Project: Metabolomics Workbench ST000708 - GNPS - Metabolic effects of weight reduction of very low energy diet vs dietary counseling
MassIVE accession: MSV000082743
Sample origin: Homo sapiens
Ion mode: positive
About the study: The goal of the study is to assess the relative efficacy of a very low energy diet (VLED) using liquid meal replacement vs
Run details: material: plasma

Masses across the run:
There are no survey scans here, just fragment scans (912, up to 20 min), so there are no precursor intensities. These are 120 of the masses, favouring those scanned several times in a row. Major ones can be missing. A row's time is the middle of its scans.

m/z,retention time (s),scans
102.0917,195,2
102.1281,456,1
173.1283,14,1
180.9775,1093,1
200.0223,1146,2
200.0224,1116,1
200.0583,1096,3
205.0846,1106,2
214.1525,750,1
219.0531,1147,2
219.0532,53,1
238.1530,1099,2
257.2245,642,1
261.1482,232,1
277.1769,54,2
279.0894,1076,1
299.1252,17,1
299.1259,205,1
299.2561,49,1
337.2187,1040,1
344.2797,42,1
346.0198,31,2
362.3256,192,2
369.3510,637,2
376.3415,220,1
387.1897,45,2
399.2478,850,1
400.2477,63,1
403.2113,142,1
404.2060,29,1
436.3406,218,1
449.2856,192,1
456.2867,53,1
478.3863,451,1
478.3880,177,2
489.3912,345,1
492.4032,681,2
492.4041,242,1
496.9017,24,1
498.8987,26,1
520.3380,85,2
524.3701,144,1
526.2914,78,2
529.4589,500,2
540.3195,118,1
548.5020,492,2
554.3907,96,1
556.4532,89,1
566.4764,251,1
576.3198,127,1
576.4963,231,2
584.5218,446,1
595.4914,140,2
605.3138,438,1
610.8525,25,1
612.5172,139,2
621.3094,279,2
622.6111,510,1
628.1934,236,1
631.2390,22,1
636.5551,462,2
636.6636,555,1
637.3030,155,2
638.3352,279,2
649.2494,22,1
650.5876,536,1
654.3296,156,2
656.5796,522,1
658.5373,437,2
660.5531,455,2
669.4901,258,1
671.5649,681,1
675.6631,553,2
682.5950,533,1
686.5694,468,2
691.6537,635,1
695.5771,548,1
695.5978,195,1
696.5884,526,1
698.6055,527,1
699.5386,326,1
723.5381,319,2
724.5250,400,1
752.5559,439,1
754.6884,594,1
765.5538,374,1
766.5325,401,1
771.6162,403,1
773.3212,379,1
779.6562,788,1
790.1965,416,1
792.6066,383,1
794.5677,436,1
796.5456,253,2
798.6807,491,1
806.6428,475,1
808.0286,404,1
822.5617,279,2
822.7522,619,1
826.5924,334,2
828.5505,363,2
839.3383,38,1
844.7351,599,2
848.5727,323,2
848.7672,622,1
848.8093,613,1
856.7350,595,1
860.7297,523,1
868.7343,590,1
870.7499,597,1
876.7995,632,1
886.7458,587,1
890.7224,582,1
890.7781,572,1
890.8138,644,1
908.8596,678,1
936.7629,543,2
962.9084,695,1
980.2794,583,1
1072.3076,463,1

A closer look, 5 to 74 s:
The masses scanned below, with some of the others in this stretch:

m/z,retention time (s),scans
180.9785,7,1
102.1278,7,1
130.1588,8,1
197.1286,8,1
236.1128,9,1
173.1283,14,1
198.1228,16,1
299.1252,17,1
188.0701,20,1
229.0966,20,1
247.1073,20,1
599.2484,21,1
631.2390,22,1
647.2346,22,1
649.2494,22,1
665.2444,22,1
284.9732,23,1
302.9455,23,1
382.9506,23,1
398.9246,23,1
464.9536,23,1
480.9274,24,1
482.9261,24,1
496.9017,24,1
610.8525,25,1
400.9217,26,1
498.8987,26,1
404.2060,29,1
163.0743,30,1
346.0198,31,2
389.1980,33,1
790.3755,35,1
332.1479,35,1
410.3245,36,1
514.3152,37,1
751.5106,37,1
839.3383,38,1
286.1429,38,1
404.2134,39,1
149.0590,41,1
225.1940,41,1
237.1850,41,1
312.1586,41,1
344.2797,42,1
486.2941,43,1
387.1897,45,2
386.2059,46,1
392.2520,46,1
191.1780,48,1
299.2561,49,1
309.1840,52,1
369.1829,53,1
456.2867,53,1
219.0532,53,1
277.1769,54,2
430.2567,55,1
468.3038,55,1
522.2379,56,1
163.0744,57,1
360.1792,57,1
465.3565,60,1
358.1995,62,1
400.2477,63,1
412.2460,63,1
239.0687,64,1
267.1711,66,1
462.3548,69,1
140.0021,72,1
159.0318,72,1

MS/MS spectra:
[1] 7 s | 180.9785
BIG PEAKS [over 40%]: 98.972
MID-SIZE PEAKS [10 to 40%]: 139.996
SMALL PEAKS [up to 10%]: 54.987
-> Likely inorganic or metal-containing ion. (p = 0.80)

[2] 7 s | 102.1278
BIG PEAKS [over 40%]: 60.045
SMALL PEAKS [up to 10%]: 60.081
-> Ion formula probably C6H16N+. Some main peaks are unassigned, so the spectrum may be mixed.

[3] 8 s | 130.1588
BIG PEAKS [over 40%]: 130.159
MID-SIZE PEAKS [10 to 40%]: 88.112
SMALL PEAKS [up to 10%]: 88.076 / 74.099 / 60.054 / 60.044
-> Ion formula probably C8H20N+. This spectrum alone may not be enough to confirm it. (p = 0.83).
Annotated peaks: 88.112 C5H14N+ (C3H6 lost); 130.159 C8H20N+ (precursor)

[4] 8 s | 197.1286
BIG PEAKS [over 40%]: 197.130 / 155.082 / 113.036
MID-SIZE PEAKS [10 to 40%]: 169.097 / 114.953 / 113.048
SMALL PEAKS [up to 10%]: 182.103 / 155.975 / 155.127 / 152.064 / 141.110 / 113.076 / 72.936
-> Neutral losses: C2H4 to 169.097, C3H6 to 155.082. No formula scored well. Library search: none.

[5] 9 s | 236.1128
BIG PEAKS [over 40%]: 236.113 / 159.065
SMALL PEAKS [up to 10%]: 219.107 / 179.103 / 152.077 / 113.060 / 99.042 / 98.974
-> [M+NH4]+ of C9H14O6; probably triacetin, CC(=O)OCC(COC(C)=O)OC(C)=O or a near isomer. (p = 0.77).
Possible structures for C9H14O6 [M+NH4]+ (probability): triacetin, CC(=O)OCC(COC(C)=O)OC(C)=O, p=0.39; something else, p=0.61
Annotated peaks: 113.060 C6H9O2+; 159.065 C7H11O4+ (C2H7NO2 lost); 236.113 C9H18NO6+ (precursor)

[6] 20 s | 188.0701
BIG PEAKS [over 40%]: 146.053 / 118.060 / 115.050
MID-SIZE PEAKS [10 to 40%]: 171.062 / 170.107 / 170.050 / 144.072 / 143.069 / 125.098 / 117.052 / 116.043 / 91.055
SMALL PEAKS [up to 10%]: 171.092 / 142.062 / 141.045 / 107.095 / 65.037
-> Fragments with one fitting formula: 91.055 C7H7+. Commonly read as 91.055 (benzyl or tropylium), though other structures fit. No formula scored well. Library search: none.

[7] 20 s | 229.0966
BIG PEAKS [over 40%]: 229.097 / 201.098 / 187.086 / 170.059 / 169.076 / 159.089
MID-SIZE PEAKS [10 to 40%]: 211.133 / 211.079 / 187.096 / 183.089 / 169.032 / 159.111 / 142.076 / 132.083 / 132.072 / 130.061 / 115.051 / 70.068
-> Ion formula C13H13N2O2+; adduct and structure open.

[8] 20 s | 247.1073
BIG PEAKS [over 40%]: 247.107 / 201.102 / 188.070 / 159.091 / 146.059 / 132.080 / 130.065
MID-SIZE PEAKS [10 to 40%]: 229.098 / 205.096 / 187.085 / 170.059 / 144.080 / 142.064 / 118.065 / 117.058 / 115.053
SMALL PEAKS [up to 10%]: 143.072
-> Neutral formula C13H14N2O3 ([M+H]+); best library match N-Acetyltryptophan, SMILES CC(=O)NC(Cc1c[nH]c2ccccc12)C(=O)O.
Annotated peaks: 115.053 C9H7+; 117.058 C8H7N+•; 118.065 C8H8N+ (piece *c1c[nH]c2ccccc12); 130.065 C9H8N+ indolylmethyl (quinolinium); 132.080 C9H10N+ (piece *Cc1c[nH]c2ccccc12); 142.064 C10H8N+; 144.080 C10H10N+; 146.059 C9H8NO+; 159.091 C10H11N2+ tryptophan immonium; 170.059 C11H8NO+ (C2H7NO2 lost); 187.085 C11H11N2O+ (C2H4O2 lost); 188.070 C11H10NO2+ (piece *C(Cc1c[nH]c2ccccc12)C(=O)O); 201.102 C12H13N2O+ (CH2O2 lost); 205.096 C11H13N2O2+ (C2H2O lost); 229.098 C13H13N2O2+ (H2O lost); 247.107 C13H15N2O3+ (precursor)

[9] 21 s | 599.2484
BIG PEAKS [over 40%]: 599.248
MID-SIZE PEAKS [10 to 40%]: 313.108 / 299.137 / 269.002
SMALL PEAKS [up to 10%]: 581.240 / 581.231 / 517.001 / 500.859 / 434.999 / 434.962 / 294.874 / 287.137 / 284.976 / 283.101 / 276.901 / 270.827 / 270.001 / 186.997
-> Ion formula probably C33H35N4O7+.

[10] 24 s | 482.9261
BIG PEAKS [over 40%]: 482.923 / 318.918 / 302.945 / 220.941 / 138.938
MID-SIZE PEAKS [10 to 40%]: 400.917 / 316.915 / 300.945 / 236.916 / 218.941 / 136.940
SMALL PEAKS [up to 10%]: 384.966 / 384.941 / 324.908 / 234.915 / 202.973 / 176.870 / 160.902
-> Likely inorganic or metal-containing ion. (p = 0.80)

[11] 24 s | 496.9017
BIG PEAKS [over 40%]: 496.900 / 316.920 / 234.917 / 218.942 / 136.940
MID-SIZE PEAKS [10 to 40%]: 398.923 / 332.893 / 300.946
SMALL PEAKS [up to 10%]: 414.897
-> Likely inorganic or metal-containing ion. (p = 0.80)

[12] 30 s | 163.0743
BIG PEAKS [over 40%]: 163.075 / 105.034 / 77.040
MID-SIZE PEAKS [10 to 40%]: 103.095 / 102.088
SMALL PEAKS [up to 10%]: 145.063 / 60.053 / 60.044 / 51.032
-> Ion formula C10H11O2+; adduct and structure open. May be an in-source fragment.

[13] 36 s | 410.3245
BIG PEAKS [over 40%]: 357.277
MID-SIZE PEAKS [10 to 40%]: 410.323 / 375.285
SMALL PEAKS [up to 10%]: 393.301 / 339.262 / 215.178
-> No formula scored well. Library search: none.

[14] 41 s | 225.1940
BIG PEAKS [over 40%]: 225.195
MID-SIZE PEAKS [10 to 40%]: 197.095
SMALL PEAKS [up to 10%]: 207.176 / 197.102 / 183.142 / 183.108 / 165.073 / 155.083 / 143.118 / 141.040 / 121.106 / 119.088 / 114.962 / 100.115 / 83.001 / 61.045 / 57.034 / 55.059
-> No formula scored well. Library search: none.

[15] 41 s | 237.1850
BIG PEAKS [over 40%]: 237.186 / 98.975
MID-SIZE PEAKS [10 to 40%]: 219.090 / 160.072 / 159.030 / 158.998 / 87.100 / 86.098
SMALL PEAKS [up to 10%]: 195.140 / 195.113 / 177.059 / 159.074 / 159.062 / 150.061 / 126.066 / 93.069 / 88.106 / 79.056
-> Fragments with one fitting formula: 93.069 C7H9+. No formula scored well. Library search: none.

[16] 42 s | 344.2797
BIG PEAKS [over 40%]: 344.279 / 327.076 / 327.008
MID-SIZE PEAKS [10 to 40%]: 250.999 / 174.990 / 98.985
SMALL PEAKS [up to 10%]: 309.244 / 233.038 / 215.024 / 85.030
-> Ion formula C19H38NO4+; adduct and structure open. Some main peaks are unassigned, so the spectrum may be mixed.

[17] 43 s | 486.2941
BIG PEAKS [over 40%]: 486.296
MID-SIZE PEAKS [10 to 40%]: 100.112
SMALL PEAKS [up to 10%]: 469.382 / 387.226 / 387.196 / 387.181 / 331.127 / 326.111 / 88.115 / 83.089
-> Fragments with one fitting formula: 100.112 C6H14N+. Tentative formulas, best first: C27H40N3O5+ 0.09. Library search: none.

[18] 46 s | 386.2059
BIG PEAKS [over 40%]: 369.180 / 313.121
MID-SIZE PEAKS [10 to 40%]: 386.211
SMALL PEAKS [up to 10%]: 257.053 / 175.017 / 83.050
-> Ion formula probably C19H33NO5P+. (p = 0.57).
Annotated peaks: 83.050 C5H7O+; 313.121 C15H22O5P+ (C4H11N lost); 369.180 C19H30O5P+ (NH3 lost); 386.211 C19H33NO5P+ (precursor)

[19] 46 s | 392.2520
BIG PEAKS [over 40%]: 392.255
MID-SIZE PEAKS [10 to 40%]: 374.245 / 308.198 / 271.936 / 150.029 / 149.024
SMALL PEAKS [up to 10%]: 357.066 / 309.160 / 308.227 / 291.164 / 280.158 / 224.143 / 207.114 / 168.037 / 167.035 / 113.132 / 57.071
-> Fragments with one fitting formula: 150.029 C6H4N3O2+. Tentative formulas, best first: C21H34N3O4+ 0.42. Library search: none.

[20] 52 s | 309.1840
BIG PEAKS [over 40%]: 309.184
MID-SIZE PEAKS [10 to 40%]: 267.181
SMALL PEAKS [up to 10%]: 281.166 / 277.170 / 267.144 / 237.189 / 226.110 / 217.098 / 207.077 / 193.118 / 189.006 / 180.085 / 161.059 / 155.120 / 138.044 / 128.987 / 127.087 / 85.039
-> Fragments with one fitting formula: 85.039 C3H5N2O+. No formula scored well. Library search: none.

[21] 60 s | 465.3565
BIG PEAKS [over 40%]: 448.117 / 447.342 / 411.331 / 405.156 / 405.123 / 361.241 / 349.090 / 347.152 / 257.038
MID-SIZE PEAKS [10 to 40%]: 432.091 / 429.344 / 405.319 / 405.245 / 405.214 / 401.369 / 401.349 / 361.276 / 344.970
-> Ion formula probably C28H49O5+. This scan alone may not settle the call.

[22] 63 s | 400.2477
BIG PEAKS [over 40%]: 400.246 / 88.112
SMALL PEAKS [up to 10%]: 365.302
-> Fragments with one fitting formula: 88.112 C5H14N+. Tentative formulas, best first: C24H34NO4+ 0.43. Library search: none.

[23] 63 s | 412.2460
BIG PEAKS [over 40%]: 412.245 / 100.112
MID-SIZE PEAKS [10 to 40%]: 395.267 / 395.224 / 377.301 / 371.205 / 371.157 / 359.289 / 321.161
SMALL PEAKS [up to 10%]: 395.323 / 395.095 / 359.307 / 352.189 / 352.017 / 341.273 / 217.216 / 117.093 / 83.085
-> Fragments with one fitting formula: 100.112 C6H14N+, 83.085 C6H11+. No formula scored well. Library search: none.

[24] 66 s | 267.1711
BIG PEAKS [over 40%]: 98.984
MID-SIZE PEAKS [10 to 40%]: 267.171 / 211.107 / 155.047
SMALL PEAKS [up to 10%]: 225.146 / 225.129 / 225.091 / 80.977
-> [M+H]+ of C12H27O4P; a weak lead is Tributyl phosphate, CCCCOP(=O)(OCCCC)OCCCC or something close to it. This scan alone may not settle the call. (p = 0.52).
Possible structures for C12H27O4P [M+H]+ (probability): Tributyl phosphate, CCCCOP(=O)(OCCCC)OCCCC, p=0.27; butyl bis(2-methylpropyl) phosphate, CCCCOP(=O)(OCC(C)C)OCC(C)C, p=0.05; Triisobutyl phosphate, CC(C)COP(=O)(OCC(C)C)OCC(C)C, p=0.05; something else, p=0.63
Annotated peaks: 98.984 H4O4P+; 155.047 C4H12O4P+; 267.171 C12H28O4P+ (precursor)

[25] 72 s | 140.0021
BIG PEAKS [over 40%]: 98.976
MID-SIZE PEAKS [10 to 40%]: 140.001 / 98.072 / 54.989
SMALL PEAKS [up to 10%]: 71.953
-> Likely inorganic or metal-containing ion. (p = 0.80)

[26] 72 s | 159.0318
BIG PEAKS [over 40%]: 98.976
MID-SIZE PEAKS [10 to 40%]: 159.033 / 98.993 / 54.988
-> Likely inorganic or metal-containing ion. (p = 0.80)

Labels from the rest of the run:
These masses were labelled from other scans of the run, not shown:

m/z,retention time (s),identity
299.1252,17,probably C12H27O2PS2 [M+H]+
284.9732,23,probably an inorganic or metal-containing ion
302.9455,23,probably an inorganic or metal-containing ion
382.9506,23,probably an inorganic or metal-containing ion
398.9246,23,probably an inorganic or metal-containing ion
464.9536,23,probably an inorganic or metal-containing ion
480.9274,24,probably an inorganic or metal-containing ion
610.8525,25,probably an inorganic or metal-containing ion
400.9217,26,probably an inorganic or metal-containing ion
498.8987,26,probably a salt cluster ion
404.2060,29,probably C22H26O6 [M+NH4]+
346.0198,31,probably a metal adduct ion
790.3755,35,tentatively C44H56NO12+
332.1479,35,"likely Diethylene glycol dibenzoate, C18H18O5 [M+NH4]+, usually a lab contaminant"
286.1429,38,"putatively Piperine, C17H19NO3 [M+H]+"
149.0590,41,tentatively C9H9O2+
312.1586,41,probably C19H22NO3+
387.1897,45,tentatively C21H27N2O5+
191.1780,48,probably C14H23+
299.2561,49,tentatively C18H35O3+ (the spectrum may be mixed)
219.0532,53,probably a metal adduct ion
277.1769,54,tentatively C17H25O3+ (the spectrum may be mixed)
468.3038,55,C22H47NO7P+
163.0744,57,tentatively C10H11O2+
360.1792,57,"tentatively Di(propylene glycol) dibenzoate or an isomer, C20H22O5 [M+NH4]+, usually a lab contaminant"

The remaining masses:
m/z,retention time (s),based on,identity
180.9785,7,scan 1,probably an inorganic or metal-containing ion
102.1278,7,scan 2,tentatively C6H16N+ (the spectrum may be mixed)
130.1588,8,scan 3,tentatively C8H20N+
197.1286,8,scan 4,no label
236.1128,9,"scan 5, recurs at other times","likely triacetin or an isomer, C9H14O6 [M+NH4]+ (perhaps background, or a peak's tail)"
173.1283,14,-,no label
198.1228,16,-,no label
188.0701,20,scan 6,no label
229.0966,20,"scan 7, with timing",probably [M+H-H2O]+ of the molecule that gives 247.1073 (putatively N-Acetyltryptophan)
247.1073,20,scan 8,"putatively N-Acetyltryptophan, C13H14N2O3 [M+H]+"
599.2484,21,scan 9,tentatively C33H35N4O7+
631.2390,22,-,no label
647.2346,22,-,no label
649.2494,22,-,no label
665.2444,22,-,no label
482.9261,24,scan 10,probably an inorganic or metal-containing ion
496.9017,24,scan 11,probably an inorganic or metal-containing ion
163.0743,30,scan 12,probably C10H11O2+
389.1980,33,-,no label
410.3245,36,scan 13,no label
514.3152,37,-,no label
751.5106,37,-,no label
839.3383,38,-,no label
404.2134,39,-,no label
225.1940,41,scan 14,no label
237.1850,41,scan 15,no label
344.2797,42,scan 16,probably C19H38NO4+ (the spectrum may be mixed)
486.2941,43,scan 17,no label
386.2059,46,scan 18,tentatively C19H33NO5P+
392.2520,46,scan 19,no label
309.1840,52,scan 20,no label
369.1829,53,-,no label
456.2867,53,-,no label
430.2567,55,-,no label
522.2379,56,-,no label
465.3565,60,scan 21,tentatively C28H49O5+
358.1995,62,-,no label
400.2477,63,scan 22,no label
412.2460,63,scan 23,no label
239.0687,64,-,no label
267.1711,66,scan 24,"tentatively Tributyl phosphate or an isomer, C12H27O4P [M+H]+, usually a lab contaminant"
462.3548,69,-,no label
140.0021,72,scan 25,probably an inorganic or metal-containing ion
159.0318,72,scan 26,probably an inorganic or metal-containing ion

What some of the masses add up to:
- At 20 s, 2 masses probably come from one molecule, putatively N-Acetyltryptophan (C13H14N2O3): 247.1073 [M+H]+ and 229.0966 [M+H-H2O]+.